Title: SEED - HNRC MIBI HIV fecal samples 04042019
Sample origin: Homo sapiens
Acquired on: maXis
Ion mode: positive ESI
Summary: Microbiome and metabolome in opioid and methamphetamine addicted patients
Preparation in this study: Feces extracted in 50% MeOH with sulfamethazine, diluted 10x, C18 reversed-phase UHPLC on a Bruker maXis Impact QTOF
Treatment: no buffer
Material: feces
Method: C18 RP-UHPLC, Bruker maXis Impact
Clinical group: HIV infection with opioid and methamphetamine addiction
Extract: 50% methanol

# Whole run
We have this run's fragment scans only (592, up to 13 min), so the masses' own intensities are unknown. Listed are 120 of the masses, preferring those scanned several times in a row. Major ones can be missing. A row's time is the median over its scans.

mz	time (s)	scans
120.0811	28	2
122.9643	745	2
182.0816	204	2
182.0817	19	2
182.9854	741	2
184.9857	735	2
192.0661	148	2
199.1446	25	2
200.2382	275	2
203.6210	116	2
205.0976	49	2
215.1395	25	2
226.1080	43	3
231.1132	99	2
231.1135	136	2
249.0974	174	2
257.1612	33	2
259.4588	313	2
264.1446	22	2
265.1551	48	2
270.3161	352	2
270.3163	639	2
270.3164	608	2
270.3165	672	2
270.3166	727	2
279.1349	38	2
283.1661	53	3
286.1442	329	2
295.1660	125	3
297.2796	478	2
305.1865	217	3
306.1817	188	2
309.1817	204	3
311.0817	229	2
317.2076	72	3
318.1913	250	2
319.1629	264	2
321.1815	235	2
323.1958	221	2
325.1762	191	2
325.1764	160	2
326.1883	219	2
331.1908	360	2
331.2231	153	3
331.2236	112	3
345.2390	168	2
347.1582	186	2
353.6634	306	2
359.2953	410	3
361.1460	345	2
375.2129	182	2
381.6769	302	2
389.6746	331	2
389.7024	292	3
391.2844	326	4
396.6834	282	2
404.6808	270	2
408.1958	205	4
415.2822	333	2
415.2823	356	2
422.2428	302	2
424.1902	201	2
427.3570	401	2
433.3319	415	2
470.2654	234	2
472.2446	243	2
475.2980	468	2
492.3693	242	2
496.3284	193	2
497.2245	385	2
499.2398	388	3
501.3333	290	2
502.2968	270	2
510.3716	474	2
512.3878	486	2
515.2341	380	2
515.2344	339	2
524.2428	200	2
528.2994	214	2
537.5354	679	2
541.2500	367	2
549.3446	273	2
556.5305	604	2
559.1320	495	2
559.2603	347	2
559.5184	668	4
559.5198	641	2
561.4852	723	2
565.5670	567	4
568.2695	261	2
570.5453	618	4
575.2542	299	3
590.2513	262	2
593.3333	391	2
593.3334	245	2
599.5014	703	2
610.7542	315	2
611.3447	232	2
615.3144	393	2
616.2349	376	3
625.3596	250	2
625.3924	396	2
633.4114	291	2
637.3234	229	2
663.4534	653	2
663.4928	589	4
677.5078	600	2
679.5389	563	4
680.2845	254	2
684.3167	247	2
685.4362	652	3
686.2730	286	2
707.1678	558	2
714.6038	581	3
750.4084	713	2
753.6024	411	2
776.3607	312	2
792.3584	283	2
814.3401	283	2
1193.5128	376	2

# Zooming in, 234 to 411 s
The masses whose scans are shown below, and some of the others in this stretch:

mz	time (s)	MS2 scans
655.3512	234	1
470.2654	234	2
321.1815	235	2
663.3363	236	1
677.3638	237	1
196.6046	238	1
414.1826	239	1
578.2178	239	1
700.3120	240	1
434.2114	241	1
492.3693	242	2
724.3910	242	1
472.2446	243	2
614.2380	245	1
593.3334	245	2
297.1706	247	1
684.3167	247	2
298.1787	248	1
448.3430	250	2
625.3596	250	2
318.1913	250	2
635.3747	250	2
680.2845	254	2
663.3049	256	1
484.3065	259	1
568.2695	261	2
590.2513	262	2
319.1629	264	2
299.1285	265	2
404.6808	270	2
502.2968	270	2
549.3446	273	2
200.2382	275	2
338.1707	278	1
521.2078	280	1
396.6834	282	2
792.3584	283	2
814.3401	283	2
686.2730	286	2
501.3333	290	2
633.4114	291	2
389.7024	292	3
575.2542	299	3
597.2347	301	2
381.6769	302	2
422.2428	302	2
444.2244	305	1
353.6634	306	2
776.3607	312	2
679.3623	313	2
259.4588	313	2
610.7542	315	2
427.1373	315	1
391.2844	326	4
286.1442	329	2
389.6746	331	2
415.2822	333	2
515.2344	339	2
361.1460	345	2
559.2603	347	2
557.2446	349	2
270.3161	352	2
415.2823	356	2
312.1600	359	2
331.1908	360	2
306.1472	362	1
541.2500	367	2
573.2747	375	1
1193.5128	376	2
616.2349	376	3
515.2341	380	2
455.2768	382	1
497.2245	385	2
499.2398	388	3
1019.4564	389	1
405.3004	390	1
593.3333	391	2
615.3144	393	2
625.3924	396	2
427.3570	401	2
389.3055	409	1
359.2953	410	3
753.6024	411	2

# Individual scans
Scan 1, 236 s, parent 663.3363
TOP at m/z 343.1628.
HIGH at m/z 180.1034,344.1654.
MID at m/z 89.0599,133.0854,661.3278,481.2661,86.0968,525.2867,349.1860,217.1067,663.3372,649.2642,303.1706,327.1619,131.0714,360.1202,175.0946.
C34H48N4NaO8+; most likely C17H24N2O4 as [2M+Na]+. No structure assigned. This ion alone may not settle the call. Confidence 0.86.
Assigned peaks:
86.0968: C5H12N+
131.0714: C6H11O3+
303.1706: C17H23N2O3+
327.1619: C21H19N4+
663.3372: C34H48N4NaO8+ precursor

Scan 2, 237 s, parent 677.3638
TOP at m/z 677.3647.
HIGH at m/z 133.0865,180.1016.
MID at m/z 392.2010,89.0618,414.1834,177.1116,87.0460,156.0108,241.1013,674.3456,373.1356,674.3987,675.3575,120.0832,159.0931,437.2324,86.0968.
Low-mass fragments fit 133.0865 C6H13O3+, 86.0968 C5H12N+.

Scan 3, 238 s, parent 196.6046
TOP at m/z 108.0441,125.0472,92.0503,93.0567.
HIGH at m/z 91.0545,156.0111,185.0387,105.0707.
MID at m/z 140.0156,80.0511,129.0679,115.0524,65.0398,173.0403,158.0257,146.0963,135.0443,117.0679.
No annotation.

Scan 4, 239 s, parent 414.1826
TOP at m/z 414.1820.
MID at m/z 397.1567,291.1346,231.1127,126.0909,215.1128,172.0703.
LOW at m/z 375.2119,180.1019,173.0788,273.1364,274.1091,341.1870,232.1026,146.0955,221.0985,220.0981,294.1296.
Tentatively CC(C)CN(CC(O)C(N)Cc1ccccc1)S(=O)(=O)c1ccc(N)cc1 (C20H29N3O3S, [M+Na]+). Confidence 0.67. Class: Benzene and substituted derivatives. This ion alone may not settle the call.
Assigned peaks:
126.0909: C7H12NO+
172.0703: C4H11N3NaO3+
180.1019: C10H14NO2+
220.0981: C12H14NO3+
221.0985: C11H15N3S+•
231.1127: C13H15N2O2+
232.1026: C13H16N2S+•
294.1296: C17H21NNaS+
341.1870: C20H25N2O3+
397.1567: C20H26N2NaO3S+ loss of NH3
414.1820: C20H29N3NaO3S+ precursor

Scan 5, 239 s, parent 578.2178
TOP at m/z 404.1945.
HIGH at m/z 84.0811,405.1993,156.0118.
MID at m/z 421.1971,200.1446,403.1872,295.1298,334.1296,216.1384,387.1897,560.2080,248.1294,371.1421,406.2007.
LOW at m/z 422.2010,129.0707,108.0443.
Low-mass fragments fit 84.0811 C5H10N+. Candidate ion formulas, none certain: C27H36N3O9S+, score 0.27.

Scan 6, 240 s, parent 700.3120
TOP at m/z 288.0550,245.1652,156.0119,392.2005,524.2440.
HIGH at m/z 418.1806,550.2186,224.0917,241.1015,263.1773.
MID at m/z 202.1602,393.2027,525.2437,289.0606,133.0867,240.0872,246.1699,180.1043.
Low-mass fragments fit 133.0867 C6H13O3+.

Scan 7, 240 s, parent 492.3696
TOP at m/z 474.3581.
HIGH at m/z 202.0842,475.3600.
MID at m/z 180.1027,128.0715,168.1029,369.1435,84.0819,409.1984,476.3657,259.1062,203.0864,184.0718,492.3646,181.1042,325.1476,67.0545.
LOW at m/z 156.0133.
Ion formula probably C29H50NO5+. Confidence 0.80.
Assigned peaks:
67.0545: C5H7+
128.0715: C6H10NO2+
168.1029: C9H14NO2+
180.1027: C10H14NO2+
474.3581: C29H48NO4+ loss of H2O

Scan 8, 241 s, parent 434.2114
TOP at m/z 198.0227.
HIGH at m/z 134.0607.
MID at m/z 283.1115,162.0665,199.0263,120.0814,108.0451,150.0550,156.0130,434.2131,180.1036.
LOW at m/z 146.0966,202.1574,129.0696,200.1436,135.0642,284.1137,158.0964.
Likely CC(=O)Nc1ccc(S(=O)(=O)N(CC(C)C)CC(O)C(N)Cc2ccccc2)cc1 (C22H31N3O4S, [M+H]+). Confidence 0.76. Class: Benzene and substituted derivatives.
Structure candidates for C22H31N3O4S [M+H]+, most likely first:
CC(=O)Nc1ccc(S(=O)(=O)N(CC(C)C)CC(O)C(N)Cc2ccccc2)cc1: 76%
none of these: 24%
Assigned peaks:
108.0451: C6H6NO+
120.0814: C8H10N+ from *C(N)Cc1ccccc1
134.0607: C8H8NO+ from *c1ccc(NC(C)=O)cc1
146.0966: C10H12N+
150.0550: C8H8NO2+
162.0665: C8H8N3O+
198.0227: C8H8NO3S+ from *S(=O)(=O)c1ccc(NC(C)=O)cc1
283.1115: C13H19N2O3S+ from *CN(CC(C)C)S(=O)(=O)c1ccc(NC(C)=O)cc1
434.2131: C22H32N3O4S+ precursor

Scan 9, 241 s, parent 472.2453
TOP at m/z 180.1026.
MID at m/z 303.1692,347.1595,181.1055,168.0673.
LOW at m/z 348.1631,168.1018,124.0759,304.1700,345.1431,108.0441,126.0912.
Candidate ion formulas, none certain: C25H34N3O6+, score 0.40.

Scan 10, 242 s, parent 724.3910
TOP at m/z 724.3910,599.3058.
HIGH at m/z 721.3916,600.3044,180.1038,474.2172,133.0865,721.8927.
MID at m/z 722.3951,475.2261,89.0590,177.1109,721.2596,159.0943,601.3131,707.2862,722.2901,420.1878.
Low-mass fragments fit 133.0865 C6H13O3+.

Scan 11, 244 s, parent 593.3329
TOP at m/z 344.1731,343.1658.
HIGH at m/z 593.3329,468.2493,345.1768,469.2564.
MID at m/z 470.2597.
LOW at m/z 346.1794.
C33H45N4O6+; most likely C33H44N4O6 as [M+H]+. No structure assigned. Confidence 0.73. Class: Tetrapyrroles and derivatives.
Structure candidates for C33H44N4O6 [M+H]+, most likely first:
CCC1=C(C)C(Cc2[nH]c(C=C3N=C(CC4NC(=O)C(C)C4CC)C(C)=C3CCC(=O)O)c(CCC(=O)O)c2C)NC1=O (in silico): 16%
none of these: 84%
Assigned peaks:
343.1658: C19H23N2O4+
344.1731: C19H24N2O4+•
468.2493: C26H34N3O5+
469.2564: C26H35N3O5+•
593.3329: C33H45N4O6+ precursor

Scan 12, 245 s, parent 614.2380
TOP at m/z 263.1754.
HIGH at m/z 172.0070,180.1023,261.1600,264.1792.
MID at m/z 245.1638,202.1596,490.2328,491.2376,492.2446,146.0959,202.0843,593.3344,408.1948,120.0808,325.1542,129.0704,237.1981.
Low-mass fragments fit 146.0959 C10H12N+, 129.0704 C10H9+, 120.0808 C8H10N+.

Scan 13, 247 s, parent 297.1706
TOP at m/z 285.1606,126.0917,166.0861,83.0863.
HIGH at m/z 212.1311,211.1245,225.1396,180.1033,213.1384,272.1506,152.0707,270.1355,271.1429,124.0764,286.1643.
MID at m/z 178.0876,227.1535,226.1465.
Ion formula probably C16H25O5+. The call may need more than this one scan. Some main peaks are unassigned, so the spectrum may be mixed.

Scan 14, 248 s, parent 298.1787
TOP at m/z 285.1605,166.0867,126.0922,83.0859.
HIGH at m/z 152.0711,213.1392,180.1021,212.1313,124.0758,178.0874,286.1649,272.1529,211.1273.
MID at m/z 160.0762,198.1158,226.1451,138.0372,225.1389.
Low-mass fragments fit 152.0711 C8H10NO2+, 126.0922 C7H12NO+, 124.0758 C7H10NO+, 83.0859 C6H11+.

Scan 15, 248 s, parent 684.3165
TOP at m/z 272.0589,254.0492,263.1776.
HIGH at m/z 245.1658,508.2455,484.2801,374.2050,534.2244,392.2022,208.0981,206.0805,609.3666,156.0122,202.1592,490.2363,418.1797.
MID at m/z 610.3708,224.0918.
Unknown.

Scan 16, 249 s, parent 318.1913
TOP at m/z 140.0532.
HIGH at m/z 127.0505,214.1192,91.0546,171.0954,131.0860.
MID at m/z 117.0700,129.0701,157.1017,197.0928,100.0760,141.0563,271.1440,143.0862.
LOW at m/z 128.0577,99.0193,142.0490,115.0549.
Low-mass fragments fit 143.0862 C11H11+, 127.0505 C5H7N2O2+, 117.0700 C9H9+, 100.0760 C5H10NO+, 91.0546 C7H7+.

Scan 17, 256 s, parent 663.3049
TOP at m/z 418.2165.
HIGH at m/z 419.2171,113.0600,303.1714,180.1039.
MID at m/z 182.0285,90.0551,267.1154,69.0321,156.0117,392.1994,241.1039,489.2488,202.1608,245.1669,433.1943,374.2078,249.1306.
Low-mass fragments fit 113.0600 C6H9O2+, 90.0551 C3H8NO2+.

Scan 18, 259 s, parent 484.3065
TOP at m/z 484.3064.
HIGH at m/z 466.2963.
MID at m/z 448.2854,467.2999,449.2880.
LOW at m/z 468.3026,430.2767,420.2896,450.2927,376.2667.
C29H42NO5+; most likely C29H41NO5 as [M+H]+. No structure assigned. Confidence 0.90.
Structure candidates for C29H41NO5 [M+H]+, most likely first:
CC1CC(=O)C2CC(=O)C3C(C)(CC45OC(=O)CC3(C)C4(C)CCC34CC(C)CC(CN35)O4)C2C1 (in silico): 13%
C=C1CC2C(CC(=O)C3C2(C)CC24OC(=O)CC3(C)C2(C)CCC23CC(C)CC(CN24)O3)CC1O: 6%
none of these: 81%
Assigned peaks:
430.2767: C29H36NO2+ loss of 3 H2O
448.2854: C29H38NO3+ loss of 2 H2O
466.2963: C29H40NO4+ loss of H2O
484.3064: C29H42NO5+ precursor

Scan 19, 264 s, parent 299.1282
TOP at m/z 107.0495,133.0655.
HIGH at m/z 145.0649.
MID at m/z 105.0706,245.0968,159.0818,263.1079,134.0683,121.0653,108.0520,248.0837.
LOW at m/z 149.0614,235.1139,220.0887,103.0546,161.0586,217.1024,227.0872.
Putatively Enterolactone (C18H18O4, [M+H]+): O=C1OCC(Cc2cccc(O)c2)C1Cc1cccc(O)c1 No standard was run, so an isomer is possible. Compound class: Lignans, neolignans and related compounds / Furanoid lignans.
Assigned peaks:
105.0706: C8H9+
107.0495: C7H7O+ from *Cc1cccc(O)c1
121.0653: C8H9O+
133.0655: C9H9O+
145.0649: C10H9O+
217.1024: C17H13+
245.0968: C18H13O+ loss of 3 H2O
263.1079: C18H15O2+ loss of 2 H2O

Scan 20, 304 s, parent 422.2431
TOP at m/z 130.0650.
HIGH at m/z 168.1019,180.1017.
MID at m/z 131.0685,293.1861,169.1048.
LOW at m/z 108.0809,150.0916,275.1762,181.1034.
C25H32N3O3+; most likely C25H31N3O3 as [M+H]+. No structure assigned. Confidence 0.90.
Assigned peaks:
108.0809: C7H10N+
130.0650: C9H8N+
168.1019: C9H14NO2+
180.1017: C10H14NO2+
293.1861: C16H25N2O3+

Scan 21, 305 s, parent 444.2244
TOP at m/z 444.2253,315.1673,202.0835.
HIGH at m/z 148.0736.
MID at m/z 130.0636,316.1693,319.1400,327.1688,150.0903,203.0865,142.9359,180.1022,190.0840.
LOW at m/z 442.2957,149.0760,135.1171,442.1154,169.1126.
Appears at about the same time as scan 20, and together they fit one molecule, C25H31N3O3, as [M+H]+ there and [M+Na]+ here. So this ion is probably C25H31N3NaO3+.
Assigned peaks:
130.0636: C7H9NNa+
135.1171: C10H15+
148.0736: C7H11NNaO+
180.1022: C10H14NO2+
190.0840: C9H13NNaO2+
202.0835: C10H13NNaO2+
315.1673: C16H24N2NaO3+
327.1688: C17H24N2NaO3+
444.2253: C25H31N3NaO3+ precursor

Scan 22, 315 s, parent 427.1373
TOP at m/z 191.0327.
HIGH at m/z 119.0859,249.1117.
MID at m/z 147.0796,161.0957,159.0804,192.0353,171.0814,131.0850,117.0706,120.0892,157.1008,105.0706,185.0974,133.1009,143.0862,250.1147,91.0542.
The ion is C24H24FO4S+. Confidence 0.99.
Assigned peaks:
91.0542: C7H7+
131.0850: C10H11+
133.1009: C10H13+
157.1008: C12H13+
159.0804: C11H11O+
161.0957: C11H13O+
185.0974: C10H14FO2+
191.0327: C11H8FS+

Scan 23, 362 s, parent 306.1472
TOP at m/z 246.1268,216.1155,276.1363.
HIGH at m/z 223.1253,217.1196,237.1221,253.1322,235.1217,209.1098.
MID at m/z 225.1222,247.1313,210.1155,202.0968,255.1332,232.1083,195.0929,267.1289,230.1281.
Mass differences fit CH2O to 276.1363, C2H4O2 to 246.1268. Candidate ion formulas, none certain: C13H25NO5P+, score 0.31.

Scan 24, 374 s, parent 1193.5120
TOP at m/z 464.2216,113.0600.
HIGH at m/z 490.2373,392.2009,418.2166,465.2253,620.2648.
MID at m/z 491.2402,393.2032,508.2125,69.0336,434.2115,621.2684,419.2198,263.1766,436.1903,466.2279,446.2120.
Low-mass fragments fit 113.0600 C6H9O2+, 69.0336 C4H5O+.

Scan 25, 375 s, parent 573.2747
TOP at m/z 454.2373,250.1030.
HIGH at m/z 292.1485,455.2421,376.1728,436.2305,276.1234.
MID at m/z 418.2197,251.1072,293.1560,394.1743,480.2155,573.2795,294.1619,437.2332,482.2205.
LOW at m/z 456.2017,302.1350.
C34H38FN2O5+; most likely C34H37FN2O5 as [M+H]+. No structure assigned. Confidence 0.97. Class: Pyrroles.
Structure candidates for C34H37FN2O5 [M+H]+, most likely first:
COC(=O)CC(O)CC(O)CCn1c(-c2ccc(F)cc2)c(-c2ccccc2)c(C(=O)Nc2ccccc2)c1C(C)C: 49%
COC(CC(=O)O)CC(O)CCn1c(-c2ccc(F)cc2)c(-c2ccccc2)c(C(=O)Nc2ccccc2)c1C(C)C: 15%
CC(C)c1c(C(=O)Nc2ccccc2)c(-c2ccccc2)c(-c2ccc(F)cc2)n1CCC(O)CC(CO)CC(=O)O: 3%
none of these: 33%
Assigned peaks:
250.1030: C17H13FN+
292.1485: C17H21FO3+•
293.1560: C17H22FO3+
302.1350: C21H17FN+
376.1728: C24H23FNO2+
394.1743: C28H23FO+•
418.2197: C27H29FNO2+
436.2305: C27H31FNO3+
480.2155: C31H30NO4+ loss of C3H8FNO
573.2795: C34H38FN2O5+ precursor

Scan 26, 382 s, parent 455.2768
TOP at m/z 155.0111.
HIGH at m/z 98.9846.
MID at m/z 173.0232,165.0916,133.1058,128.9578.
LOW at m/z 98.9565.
The ion is C21H44O8P+. Confidence 0.98. Class: Glycerophospholipids.
Assigned peaks:
98.9846: H4O4P+
155.0111: C3H8O5P+
165.0916: C10H13O2+

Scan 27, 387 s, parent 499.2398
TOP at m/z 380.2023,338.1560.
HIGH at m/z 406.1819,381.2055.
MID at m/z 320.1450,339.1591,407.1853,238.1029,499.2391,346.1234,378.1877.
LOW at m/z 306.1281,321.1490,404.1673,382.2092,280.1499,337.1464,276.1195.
Likely CC(C)c1c(C(=O)Nc2ccccc2)c(-c2ccccc2)c(-c2ccc(F)cc2)n1CCCCC(=O)O (C31H31FN2O3, [M+H]+). Confidence 0.74. Class: Pyrroles.
Structure candidates for C31H31FN2O3 [M+H]+, most likely first:
CC(C)c1c(C(=O)Nc2ccccc2)c(-c2ccccc2)c(-c2ccc(F)cc2)n1CCCCC(=O)O: 74%
none of these: 26%
Assigned peaks:
238.1029: C16H13FN+
346.1234: C22H17FNO2+
378.1877: C24H25FNO2+
404.1673: C25H23FNO3+ loss of C6H9N
499.2391: C31H32FN2O3+ precursor

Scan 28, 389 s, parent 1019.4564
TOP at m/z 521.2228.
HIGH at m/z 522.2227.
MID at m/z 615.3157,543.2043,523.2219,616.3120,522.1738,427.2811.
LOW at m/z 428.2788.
Comes out with scan 27, and together they fit one molecule, C31H31FN2O3, as [M+H]+ there and [2M+Na]+ here. So this ion is probably C62H62F2N4NaO6+.

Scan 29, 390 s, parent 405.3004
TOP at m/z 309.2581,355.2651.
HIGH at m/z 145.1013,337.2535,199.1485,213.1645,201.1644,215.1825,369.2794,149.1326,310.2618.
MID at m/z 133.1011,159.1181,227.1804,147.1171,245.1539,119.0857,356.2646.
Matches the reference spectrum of methyl (3alpha)-3-hydroxy-12-oxocholan-24-oate. Formula C25H40O4, ion [M+H]+, structure COC(=O)CCC(C)C1CCC2C3CCC4CC(O)CCC4(C)C3CC(=O)C12C. Compound class: Lipids and lipid-like molecules > Steroids and steroid derivatives.
Assigned peaks:
119.0857: C9H11+
133.1011: C10H13+
145.1013: C11H13+
147.1171: C11H15+
149.1326: C11H17+
199.1485: C15H19+
201.1644: C15H21+
213.1645: C16H21+
227.1804: C17H23+
245.1539: C16H21O2+
309.2581: C23H33+
337.2535: C24H33O+
355.2651: C24H35O2+
369.2794: C25H37O2+ loss of 2 H2O

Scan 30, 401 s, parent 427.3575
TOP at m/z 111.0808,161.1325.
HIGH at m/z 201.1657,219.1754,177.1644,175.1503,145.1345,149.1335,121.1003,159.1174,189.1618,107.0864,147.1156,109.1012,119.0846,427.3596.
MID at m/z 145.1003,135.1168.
The ion is C29H47O2+. This scan alone may not settle the call. Confidence 0.98.
Assigned peaks:
107.0864: C8H11+
109.1012: C8H13+
111.0808: C7H11O+
121.1003: C9H13+
135.1168: C10H15+
149.1335: C11H17+
159.1174: C12H15+
161.1325: C12H17+
177.1644: C13H21+
219.1754: C15H23O+
427.3596: C29H47O2+ precursor

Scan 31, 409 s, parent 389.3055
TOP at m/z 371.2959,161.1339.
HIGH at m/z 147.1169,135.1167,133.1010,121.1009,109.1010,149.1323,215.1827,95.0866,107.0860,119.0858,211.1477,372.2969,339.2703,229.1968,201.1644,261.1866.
The ion is C25H41O3+. Confidence 1.00. Class: Steroids and steroid derivatives.
Structure candidates for C25H42O4 [M+H-H2O]+, most likely first:
Methyl Deoxycholate, COC(=O)CCC(C)C1CCC2C3CCC4CC(O)CCC4(C)C3CC(O)C12C: 23%
COC1CCC2(C)C(CCC3C2CC(O)C2(C)C(C(C)CCC(=O)O)CCC32)C1: 3%
none of these: 74%
Assigned peaks:
95.0866: C7H11+
107.0860: C8H11+
109.1010: C8H13+
119.0858: C9H11+
121.1009: C9H13+
133.1010: C10H13+
135.1167: C10H15+
147.1169: C11H15+
149.1323: C11H17+
201.1644: C15H21+
211.1477: C16H19+
339.2703: C24H35O+
371.2959: C25H39O2+ loss of H2O

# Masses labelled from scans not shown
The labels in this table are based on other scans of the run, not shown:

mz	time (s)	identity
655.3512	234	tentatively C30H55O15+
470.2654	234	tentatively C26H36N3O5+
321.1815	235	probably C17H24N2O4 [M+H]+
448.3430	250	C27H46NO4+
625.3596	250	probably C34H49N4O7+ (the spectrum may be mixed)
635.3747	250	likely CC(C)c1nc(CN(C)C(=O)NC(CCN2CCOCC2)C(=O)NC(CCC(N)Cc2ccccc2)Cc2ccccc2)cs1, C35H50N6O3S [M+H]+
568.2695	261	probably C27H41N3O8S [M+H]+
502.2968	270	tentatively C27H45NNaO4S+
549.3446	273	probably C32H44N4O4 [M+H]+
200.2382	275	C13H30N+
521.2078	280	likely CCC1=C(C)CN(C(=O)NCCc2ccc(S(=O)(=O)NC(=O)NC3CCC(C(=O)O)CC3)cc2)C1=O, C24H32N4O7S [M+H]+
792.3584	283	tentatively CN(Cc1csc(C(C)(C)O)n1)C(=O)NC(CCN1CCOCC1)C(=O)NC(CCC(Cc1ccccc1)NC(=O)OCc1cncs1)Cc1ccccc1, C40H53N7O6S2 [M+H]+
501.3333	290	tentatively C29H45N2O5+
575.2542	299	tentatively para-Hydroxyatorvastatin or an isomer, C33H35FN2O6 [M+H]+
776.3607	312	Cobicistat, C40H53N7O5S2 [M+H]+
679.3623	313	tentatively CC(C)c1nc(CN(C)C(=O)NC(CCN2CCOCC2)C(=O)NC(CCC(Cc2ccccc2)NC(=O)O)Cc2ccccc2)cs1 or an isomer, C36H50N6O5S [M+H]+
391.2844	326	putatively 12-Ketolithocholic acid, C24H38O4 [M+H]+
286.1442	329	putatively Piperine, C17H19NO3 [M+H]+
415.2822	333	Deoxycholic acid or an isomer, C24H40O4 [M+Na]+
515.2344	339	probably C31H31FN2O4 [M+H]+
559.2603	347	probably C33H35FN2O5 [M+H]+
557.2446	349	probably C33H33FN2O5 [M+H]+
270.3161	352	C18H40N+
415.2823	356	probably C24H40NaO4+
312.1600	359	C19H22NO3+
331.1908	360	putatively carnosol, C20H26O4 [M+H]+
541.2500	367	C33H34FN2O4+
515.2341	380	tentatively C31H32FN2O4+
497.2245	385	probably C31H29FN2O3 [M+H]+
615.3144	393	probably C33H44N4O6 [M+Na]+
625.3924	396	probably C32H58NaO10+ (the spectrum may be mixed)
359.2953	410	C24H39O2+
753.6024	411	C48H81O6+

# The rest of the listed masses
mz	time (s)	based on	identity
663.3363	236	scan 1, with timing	probably [2M+Na]+ of the molecule that gives 321.1815 (C17H24N2O4)
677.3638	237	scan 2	unknown
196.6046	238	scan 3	unknown
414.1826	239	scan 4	tentatively CC(C)CN(CC(O)C(N)Cc1ccccc1)S(=O)(=O)c1ccc(N)cc1, C20H29N3O3S [M+Na]+
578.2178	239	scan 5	unknown
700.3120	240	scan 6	unknown
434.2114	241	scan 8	likely CC(=O)Nc1ccc(S(=O)(=O)N(CC(C)C)CC(O)C(N)Cc2ccccc2)cc1, C22H31N3O4S [M+H]+
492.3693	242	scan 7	tentatively C29H50NO5+
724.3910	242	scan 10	unknown
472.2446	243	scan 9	unknown
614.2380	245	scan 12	unknown
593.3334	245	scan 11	probably C33H44N4O6 [M+H]+
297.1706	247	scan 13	tentatively C16H25O5+ (the spectrum may be mixed)
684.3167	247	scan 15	unknown
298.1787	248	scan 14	unknown
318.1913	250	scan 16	unknown
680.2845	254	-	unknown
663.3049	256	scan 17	unknown
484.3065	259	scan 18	probably C29H41NO5 [M+H]+
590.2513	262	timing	probably [M+Na]+ of the molecule that gives 568.2695 (C27H41N3O8S)
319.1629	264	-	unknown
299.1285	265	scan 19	putatively Enterolactone, C18H18O4 [M+H]+
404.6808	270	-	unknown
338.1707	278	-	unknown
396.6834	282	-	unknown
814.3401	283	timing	probably [M+Na]+ of the molecule that gives 792.3584 (C40H53N7O6S2)
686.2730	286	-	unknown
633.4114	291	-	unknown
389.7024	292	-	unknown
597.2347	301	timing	probably [M+Na]+ of the molecule that gives 575.2542 (tentatively para-Hydroxyatorvastatin or an isomer)
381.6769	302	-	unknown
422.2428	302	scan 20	probably C25H31N3O3 [M+H]+
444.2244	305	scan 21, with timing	probably [M+Na]+ of the molecule that gives 422.2428 (C25H31N3O3)
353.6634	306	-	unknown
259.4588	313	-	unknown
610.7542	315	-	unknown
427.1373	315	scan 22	C24H24FO4S+
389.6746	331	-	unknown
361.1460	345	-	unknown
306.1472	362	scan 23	unknown
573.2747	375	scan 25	probably C34H37FN2O5 [M+H]+
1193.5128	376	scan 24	unknown
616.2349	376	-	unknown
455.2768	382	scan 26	C21H44O8P+
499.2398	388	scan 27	likely CC(C)c1c(C(=O)Nc2ccccc2)c(-c2ccccc2)c(-c2ccc(F)cc2)n1CCCCC(=O)O, C31H31FN2O3 [M+H]+
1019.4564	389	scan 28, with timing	probably [2M+Na]+ of the molecule that gives 499.2398 (C31H31FN2O3)
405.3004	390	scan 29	putatively methyl (3alpha)-3-hydroxy-12-oxocholan-24-oate, C25H40O4 [M+H]+
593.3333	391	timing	probably [M+H]+ of the molecule that gives 615.3144 (C33H44N4O6)
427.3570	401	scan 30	probably C29H47O2+
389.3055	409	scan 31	C25H41O3+

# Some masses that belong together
- At 235 s, 2 masses probably come from one molecule, C17H24N2O4: 321.1815 [M+H]+ and 663.3363 [2M+Na]+.
- At 261 s, 2 masses probably come from one molecule, C27H41N3O8S: 568.2695 [M+H]+ and 590.2513 [M+Na]+.
- At 283 s, 2 masses probably come from one molecule, tentatively CN(Cc1csc(C(C)(C)O)n1)C(=O)NC(CCN1CCOCC1)C(=O)NC(CCC(Cc1ccccc1)NC(=O)OCc1cncs1)Cc1ccccc1 (C40H53N7O6S2): 792.3584 [M+H]+ and 814.3401 [M+Na]+.
- At 299 s, 2 masses probably come from one molecule, tentatively para-Hydroxyatorvastatin or an isomer (C33H35FN2O6): 575.2542 [M+H]+ and 597.2347 [M+Na]+.
- At 302 s, 2 masses probably come from one molecule, C25H31N3O3: 422.2428 [M+H]+ and 444.2244 [M+Na]+.
- At 388 s, 2 masses probably come from one molecule, likely CC(C)c1c(C(=O)Nc2ccccc2)c(-c2ccccc2)c(-c2ccc(F)cc2)n1CCCCC(=O)O (C31H31FN2O3): 499.2398 [M+H]+ and 1019.4564 [2M+Na]+.
- At 393 s, 2 masses probably come from one molecule, C33H44N4O6: 615.3144 [M+Na]+ and 593.3333 [M+H]+.